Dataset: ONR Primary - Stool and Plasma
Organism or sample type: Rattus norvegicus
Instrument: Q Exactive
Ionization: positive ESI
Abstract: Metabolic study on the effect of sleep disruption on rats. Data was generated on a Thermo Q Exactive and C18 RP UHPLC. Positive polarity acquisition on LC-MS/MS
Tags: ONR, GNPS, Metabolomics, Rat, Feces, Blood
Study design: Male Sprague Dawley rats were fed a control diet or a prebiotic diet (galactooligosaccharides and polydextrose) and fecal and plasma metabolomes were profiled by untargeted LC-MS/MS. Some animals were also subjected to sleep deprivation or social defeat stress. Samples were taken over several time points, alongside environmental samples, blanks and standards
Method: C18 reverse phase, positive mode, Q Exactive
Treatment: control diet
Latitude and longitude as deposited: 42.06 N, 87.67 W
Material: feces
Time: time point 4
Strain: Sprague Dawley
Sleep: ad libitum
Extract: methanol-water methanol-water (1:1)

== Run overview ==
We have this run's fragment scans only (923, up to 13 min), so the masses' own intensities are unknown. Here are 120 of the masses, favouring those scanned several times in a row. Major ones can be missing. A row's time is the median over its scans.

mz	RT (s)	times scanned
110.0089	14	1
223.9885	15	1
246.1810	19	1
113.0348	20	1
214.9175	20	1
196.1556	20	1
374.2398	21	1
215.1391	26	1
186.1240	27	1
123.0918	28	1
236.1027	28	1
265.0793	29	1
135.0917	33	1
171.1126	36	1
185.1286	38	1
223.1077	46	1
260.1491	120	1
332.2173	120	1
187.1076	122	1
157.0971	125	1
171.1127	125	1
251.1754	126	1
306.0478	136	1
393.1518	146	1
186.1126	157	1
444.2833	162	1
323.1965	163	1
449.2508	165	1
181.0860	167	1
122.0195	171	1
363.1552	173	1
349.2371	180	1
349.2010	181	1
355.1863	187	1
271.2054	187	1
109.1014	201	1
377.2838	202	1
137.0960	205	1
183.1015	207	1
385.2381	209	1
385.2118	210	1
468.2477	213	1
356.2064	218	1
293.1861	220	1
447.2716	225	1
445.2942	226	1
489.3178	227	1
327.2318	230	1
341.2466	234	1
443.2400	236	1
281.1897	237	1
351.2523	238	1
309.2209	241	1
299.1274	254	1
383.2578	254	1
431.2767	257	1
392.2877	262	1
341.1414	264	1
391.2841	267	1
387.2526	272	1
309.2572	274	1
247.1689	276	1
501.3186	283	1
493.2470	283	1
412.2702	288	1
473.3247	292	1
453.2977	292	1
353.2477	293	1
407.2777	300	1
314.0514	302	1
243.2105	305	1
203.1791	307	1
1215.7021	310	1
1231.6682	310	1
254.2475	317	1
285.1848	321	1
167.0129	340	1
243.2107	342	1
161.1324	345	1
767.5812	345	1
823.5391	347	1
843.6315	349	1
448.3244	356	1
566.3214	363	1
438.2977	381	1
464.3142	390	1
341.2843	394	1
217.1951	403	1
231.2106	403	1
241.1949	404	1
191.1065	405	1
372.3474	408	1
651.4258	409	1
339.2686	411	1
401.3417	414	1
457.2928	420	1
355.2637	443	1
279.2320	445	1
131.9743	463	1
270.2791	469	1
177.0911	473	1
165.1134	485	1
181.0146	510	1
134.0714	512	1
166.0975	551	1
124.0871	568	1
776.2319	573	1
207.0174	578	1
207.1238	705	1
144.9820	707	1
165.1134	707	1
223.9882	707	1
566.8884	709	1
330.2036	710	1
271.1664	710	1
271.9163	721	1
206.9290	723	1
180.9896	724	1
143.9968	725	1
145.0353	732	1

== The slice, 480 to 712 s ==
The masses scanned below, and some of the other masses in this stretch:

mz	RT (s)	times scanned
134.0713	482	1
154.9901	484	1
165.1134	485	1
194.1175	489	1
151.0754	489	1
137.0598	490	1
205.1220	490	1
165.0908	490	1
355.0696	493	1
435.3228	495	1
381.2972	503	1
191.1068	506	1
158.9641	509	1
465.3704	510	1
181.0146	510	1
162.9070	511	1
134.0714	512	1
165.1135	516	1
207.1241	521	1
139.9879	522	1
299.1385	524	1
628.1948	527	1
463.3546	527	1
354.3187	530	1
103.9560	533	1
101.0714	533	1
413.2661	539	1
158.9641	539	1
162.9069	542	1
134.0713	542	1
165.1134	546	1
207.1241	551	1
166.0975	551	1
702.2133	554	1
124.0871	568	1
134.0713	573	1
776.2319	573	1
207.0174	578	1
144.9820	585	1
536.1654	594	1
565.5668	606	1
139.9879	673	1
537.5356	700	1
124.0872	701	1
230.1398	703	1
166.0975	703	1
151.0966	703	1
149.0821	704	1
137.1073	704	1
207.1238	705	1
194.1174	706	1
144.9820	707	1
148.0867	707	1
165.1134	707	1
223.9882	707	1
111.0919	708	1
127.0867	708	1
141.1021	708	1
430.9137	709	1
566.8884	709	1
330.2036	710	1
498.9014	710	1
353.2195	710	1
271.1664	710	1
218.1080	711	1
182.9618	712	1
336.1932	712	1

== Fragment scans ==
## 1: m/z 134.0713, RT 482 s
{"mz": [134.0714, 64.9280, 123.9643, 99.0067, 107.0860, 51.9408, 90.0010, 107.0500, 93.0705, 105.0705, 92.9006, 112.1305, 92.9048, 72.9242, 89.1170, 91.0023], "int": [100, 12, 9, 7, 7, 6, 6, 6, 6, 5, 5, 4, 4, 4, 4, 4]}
Composition C7H8N3+; not identified further. This scan alone may not settle the call.

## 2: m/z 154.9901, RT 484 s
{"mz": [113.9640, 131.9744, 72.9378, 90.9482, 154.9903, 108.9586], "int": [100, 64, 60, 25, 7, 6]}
Reads as inorganic or metal-containing ion.

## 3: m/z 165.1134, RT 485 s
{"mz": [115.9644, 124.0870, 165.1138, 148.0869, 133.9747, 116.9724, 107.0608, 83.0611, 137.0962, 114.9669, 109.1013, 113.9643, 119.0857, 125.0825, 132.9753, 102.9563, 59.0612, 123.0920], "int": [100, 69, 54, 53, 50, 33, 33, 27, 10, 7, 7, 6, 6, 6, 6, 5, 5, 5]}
Best ion formula, uncertain: C8H13N4+.

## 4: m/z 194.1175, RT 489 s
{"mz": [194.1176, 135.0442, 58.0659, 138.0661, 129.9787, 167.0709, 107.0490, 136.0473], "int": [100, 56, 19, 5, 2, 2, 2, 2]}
[M]+ of C11H16NO2; best candidate, uncertain: (4-carboxyphenyl)methyl-trimethylazanium, C[N+](C)(C)Cc1ccc(C(=O)O)cc1.
Fragment ions: 194.1176 = C11H16NO2+ (precursor); 135.0442 = C8H7O2+; 107.0490 = C7H7O+; 58.0659 = C3H8N+
Ranked candidates for C11H16NO2 [M]+: (4-carboxyphenyl)methyl-trimethylazanium, C[N+](C)(C)Cc1ccc(C(=O)O)cc1, p=0.57; (3-carboxyphenyl)methyl-trimethylazanium, C[N+](C)(C)Cc1cccc(C(=O)O)c1, p=0.06; something else, p=0.37

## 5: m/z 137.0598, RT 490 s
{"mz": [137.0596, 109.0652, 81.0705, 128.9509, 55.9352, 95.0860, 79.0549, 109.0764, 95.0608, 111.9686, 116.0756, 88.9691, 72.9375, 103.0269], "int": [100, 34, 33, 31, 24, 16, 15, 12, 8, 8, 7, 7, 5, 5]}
Composition C8H9O2+; not identified further.

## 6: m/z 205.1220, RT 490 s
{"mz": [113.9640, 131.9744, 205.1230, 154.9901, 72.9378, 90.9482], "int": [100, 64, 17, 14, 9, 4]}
Reads as inorganic or metal-containing ion.

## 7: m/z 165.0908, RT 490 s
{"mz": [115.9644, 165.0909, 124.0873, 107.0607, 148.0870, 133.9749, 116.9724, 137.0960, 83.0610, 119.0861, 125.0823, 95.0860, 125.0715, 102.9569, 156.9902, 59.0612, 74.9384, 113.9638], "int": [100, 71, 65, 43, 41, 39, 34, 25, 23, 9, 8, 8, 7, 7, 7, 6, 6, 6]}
Best ion formula, uncertain: C10H13O2+.

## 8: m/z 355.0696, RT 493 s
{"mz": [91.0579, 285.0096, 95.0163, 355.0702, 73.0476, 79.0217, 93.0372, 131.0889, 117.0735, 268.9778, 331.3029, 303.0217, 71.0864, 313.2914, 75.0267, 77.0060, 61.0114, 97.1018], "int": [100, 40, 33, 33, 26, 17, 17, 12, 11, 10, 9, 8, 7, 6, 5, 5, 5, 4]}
Reads as siloxane background ion. This scan alone may not settle the call.

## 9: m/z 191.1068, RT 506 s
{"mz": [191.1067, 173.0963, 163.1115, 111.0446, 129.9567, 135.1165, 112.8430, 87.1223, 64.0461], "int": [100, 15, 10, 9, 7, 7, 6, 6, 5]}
Likely formula C12H14O2 ([M+H]+, ion C12H15O2+).
Fragment ions: 191.1067 = C12H15O2+ (precursor); 173.0963 = C12H13O+; 163.1115 = C11H15O+; 135.1165 = C10H15+; 111.0446 = C6H7O2+
Ranked candidates for C12H14O2 [M+H]+: Butylphthalide, CCCCC1OC(=O)c2ccccc21, p=0.15; 3,8a-dimethyl-5,8-dihydro-4aH-naphthalene-1,4-dione, CC1=CC(=O)C2(C)CC=CCC2C1=O, p=0.04; O=CC1=CC2CCCC2C2CC12C=O, p=0.04; something else, p=0.77

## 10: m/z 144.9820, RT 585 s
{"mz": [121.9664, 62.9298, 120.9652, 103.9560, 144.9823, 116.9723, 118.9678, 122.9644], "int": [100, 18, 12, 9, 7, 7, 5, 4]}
Reads as inorganic or metal-containing ion.

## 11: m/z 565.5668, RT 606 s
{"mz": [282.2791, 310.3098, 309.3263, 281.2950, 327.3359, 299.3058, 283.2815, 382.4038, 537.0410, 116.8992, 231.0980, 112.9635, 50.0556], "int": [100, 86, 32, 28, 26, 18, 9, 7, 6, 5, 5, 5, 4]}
Likely N-[2-(hexadecanoylamino)ethyl]octadecanamide, CCCCCCCCCCCCCCCCCC(=O)NCCNC(=O)CCCCCCCCCCCCCCC or a close isomer (C36H72N2O2, [M+H]+). Likely class: Fatty Acyls.
Fragment ions: 309.3263 = C20H41N2+; 299.3058 = C18H39N2O+; 282.2791 = C18H36NO+; 281.2950 = C18H37N2+

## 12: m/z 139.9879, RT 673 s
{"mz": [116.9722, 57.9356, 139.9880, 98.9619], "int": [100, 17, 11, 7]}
Reads as inorganic or metal-containing ion.

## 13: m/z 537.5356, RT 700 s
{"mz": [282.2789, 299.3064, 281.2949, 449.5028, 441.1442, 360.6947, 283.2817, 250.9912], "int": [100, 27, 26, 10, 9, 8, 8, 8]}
[M+H]+ of C34H68N2O2; a weak lead is N-[2-(hexadecanoylamino)ethyl]hexadecanamide, CCCCCCCCCCCCCCCC(=O)NCCNC(=O)CCCCCCCCCCCCCCC or something close to it.
Fragment ions: 299.3064 = C18H39N2O+; 282.2789 = C18H36NO+; 281.2949 = C18H37N2+

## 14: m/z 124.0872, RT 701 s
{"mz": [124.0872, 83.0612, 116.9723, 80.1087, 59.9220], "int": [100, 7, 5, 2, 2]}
Composition C6H10N3+; not identified further. This scan alone may not settle the call.

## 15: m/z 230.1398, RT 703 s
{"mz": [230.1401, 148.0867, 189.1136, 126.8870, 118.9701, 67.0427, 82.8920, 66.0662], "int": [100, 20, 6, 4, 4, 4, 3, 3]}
Likely formula C12H15N5 ([M+H]+, ion C12H16N5+). This scan alone may not settle the call.
Fragment ions: 230.1401 = C12H16N5+ (precursor); 189.1136 = C10H13N4+; 148.0867 = C8H10N3+
Ranked candidates for C12H15N5 [M+H]+: Cc1cc(Nc2cc(C)nc(C)n2)nc(C)n1, p=0.29; something else, p=0.71

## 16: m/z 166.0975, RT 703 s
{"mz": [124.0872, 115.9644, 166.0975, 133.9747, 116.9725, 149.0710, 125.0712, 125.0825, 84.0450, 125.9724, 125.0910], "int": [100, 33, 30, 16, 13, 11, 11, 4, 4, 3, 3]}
Likely formula C8H11N3O ([M+H]+, ion C8H12N3O+). This scan alone may not settle the call.
Fragment ions: 166.0975 = C8H12N3O+ (precursor); 149.0710 = C8H9N2O+; 125.0712 = C6H9N2O+; 124.0872 = C6H10N3+
Ranked candidates for C8H11N3O [M+H]+: N-(2,5-dimethylpyrimidin-4-yl)acetamide, CC(=O)Nc1nc(C)ncc1C (in silico), p=0.07; N-(4,6-dimethylpyrimidin-2-yl)acetamide, CC(=O)Nc1nc(C)cc(C)n1, p=0.04; something else, p=0.89

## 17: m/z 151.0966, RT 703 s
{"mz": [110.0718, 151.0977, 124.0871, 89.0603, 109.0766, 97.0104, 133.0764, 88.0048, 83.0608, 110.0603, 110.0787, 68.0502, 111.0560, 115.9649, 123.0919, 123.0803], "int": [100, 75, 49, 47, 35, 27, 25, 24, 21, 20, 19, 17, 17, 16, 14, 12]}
Neutral losses: HCN to 124.0871. By mass alone: 124.0871 C6H10N3+, 123.0919 C7H11N2+, 110.0718 C5H8N3+, 109.0766 C6H9N2+, 89.0603 C4H9O2+, 83.0608 C4H7N2+, 68.0502 C4H6N+. Often a marker: 110.0718 (histidine immonium), 89.0603 (polyethylene glycol unit); isomers are possible.

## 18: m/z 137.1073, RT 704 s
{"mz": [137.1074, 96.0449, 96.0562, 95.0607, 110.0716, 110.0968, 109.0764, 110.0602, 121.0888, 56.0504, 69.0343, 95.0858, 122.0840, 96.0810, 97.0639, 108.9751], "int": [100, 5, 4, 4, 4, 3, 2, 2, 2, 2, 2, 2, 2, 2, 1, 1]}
Likely formula C8H12N2 ([M+H]+, ion C8H13N2+).

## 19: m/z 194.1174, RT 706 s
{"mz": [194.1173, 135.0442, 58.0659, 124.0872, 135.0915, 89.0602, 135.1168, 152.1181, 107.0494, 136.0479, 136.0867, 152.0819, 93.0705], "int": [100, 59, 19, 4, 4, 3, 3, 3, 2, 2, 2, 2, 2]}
[M]+ of C11H16NO2; best candidate, uncertain: (4-carboxyphenyl)methyl-trimethylazanium, C[N+](C)(C)Cc1ccc(C(=O)O)cc1.
Fragment ions: 194.1173 = C11H16NO2+ (precursor); 135.1168 = C10H15+; 135.0442 = C8H7O2+; 107.0494 = C7H7O+; 58.0659 = C3H8N+
Ranked candidates for C11H16NO2 [M]+: (4-carboxyphenyl)methyl-trimethylazanium, C[N+](C)(C)Cc1ccc(C(=O)O)cc1, p=0.55; (3-carboxyphenyl)methyl-trimethylazanium, C[N+](C)(C)Cc1cccc(C(=O)O)c1, p=0.06; something else, p=0.39

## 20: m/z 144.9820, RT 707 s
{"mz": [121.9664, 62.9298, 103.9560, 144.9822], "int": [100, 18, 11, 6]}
Reads as inorganic or metal-containing ion.

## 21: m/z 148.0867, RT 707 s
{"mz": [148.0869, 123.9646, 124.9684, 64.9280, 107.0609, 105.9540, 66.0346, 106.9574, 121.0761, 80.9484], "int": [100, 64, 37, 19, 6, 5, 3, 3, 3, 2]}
Best ion formula, uncertain: C8H10N3+. Much of the strong signal is not assigned to this ion.

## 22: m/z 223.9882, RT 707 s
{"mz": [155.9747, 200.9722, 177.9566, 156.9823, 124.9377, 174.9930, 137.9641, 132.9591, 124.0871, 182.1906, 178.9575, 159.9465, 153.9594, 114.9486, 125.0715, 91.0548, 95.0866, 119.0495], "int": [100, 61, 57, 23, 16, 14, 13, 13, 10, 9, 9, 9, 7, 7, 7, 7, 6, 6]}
Reads as inorganic or metal-containing ion.

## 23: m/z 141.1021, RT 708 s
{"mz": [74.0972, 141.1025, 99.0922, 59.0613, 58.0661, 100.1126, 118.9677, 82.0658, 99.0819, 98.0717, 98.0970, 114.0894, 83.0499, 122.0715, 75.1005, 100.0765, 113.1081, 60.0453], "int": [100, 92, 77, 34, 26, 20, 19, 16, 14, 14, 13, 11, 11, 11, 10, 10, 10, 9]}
Likely formula C7H12N2O ([M+H]+, ion C7H13N2O+).
Fragment ions: 141.1025 = C7H13N2O+ (precursor); 113.1081 = C6H13N2+; 100.0765 = C5H10NO+; 99.0922 = C5H11N2+; 98.0970 = C6H12N+; 83.0499 = C5H7O+; 82.0658 = C5H8N+; 74.0972 = C4H12N+; 60.0453 = C2H6NO+; 59.0613 = C2H7N2+; 58.0661 = C3H8N+

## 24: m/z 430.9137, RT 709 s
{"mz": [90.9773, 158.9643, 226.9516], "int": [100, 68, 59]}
Reads as salt cluster ion.

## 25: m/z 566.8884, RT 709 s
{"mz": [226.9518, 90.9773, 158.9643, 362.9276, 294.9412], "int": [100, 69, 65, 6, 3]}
Reads as salt cluster ion.

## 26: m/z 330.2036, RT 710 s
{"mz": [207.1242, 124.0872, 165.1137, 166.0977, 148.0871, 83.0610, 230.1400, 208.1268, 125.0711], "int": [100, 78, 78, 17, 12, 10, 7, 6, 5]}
Best ion formula, uncertain: C16H24N7O+. This ion alone may not settle the call.
Fragment ions: 230.1400 = C12H16N5+; 207.1242 = C10H15N4O+; 166.0977 = C8H12N3O+; 165.1137 = C8H13N4+; 148.0871 = C8H10N3+; 125.0711 = C6H9N2O+; 124.0872 = C6H10N3+; 83.0610 = C4H7N2+

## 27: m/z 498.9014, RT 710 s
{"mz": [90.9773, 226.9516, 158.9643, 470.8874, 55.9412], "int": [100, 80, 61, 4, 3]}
Reads as salt cluster ion.

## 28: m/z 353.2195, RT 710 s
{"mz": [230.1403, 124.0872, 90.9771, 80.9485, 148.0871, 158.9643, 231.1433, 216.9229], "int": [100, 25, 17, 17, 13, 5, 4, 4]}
Best ion formula, uncertain: C18H25N8+. This ion alone may not settle the call.
Fragment ions: 230.1403 = C12H16N5+; 148.0871 = C8H10N3+; 124.0872 = C6H10N3+

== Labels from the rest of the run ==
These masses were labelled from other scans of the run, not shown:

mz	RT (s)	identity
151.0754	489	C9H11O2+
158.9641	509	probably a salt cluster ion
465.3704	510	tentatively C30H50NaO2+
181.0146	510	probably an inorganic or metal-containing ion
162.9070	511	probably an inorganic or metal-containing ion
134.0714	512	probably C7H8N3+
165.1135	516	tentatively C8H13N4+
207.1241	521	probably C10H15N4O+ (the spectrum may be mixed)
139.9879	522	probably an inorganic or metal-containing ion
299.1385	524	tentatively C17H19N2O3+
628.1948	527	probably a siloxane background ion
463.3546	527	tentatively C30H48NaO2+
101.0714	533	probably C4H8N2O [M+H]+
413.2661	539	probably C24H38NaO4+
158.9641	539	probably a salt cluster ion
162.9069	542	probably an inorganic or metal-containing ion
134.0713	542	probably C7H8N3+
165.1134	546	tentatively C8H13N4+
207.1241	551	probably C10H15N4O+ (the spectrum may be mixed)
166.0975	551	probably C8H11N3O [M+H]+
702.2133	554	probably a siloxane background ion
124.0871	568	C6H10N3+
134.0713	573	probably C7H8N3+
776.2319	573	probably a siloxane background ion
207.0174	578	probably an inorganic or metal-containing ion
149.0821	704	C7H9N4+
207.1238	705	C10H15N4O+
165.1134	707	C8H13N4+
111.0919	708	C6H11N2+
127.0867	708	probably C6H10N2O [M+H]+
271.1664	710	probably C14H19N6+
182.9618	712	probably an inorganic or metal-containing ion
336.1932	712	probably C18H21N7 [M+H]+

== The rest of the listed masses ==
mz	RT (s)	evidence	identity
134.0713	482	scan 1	probably C7H8N3+
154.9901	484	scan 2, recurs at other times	probably an inorganic or metal-containing ion (perhaps background, or a peak's tail)
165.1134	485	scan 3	tentatively C8H13N4+
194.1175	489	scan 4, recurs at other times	tentatively (4-carboxyphenyl)methyl-trimethylazanium, C11H16NO2 [M]+, usually a lab contaminant (perhaps background, or a peak's tail)
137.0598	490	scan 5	probably C8H9O2+
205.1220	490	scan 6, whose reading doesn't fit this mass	no label
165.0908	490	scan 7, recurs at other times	tentatively C10H13O2+ (perhaps background, or a peak's tail)
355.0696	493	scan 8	probably a siloxane background ion
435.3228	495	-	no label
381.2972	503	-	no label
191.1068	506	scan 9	probably C12H14O2 [M+H]+
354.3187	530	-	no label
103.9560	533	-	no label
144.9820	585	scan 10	probably an inorganic or metal-containing ion
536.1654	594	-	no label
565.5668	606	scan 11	likely N-[2-(hexadecanoylamino)ethyl]octadecanamide or an isomer, C36H72N2O2 [M+H]+, usually a lab contaminant
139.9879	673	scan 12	probably an inorganic or metal-containing ion
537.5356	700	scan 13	tentatively N-[2-(hexadecanoylamino)ethyl]hexadecanamide or an isomer, C34H68N2O2 [M+H]+, usually a lab contaminant
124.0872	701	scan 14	probably C6H10N3+
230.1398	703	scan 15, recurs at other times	probably C12H15N5 [M+H]+ (perhaps background, or a peak's tail)
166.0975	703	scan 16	probably C8H11N3O [M+H]+
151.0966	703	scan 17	no label
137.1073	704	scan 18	probably C8H12N2 [M+H]+
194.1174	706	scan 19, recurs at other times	tentatively (4-carboxyphenyl)methyl-trimethylazanium, C11H16NO2 [M]+, usually a lab contaminant (perhaps background, or a peak's tail)
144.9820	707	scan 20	probably an inorganic or metal-containing ion
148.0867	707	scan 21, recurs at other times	tentatively C8H10N3+ (the spectrum may be mixed) (perhaps background, or a peak's tail)
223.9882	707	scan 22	probably an inorganic or metal-containing ion
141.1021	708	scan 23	probably C7H12N2O [M+H]+
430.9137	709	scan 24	probably a salt cluster ion
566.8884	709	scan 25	probably a salt cluster ion
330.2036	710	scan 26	tentatively C16H24N7O+
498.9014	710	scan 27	probably a salt cluster ion
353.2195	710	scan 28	tentatively C18H25N8+
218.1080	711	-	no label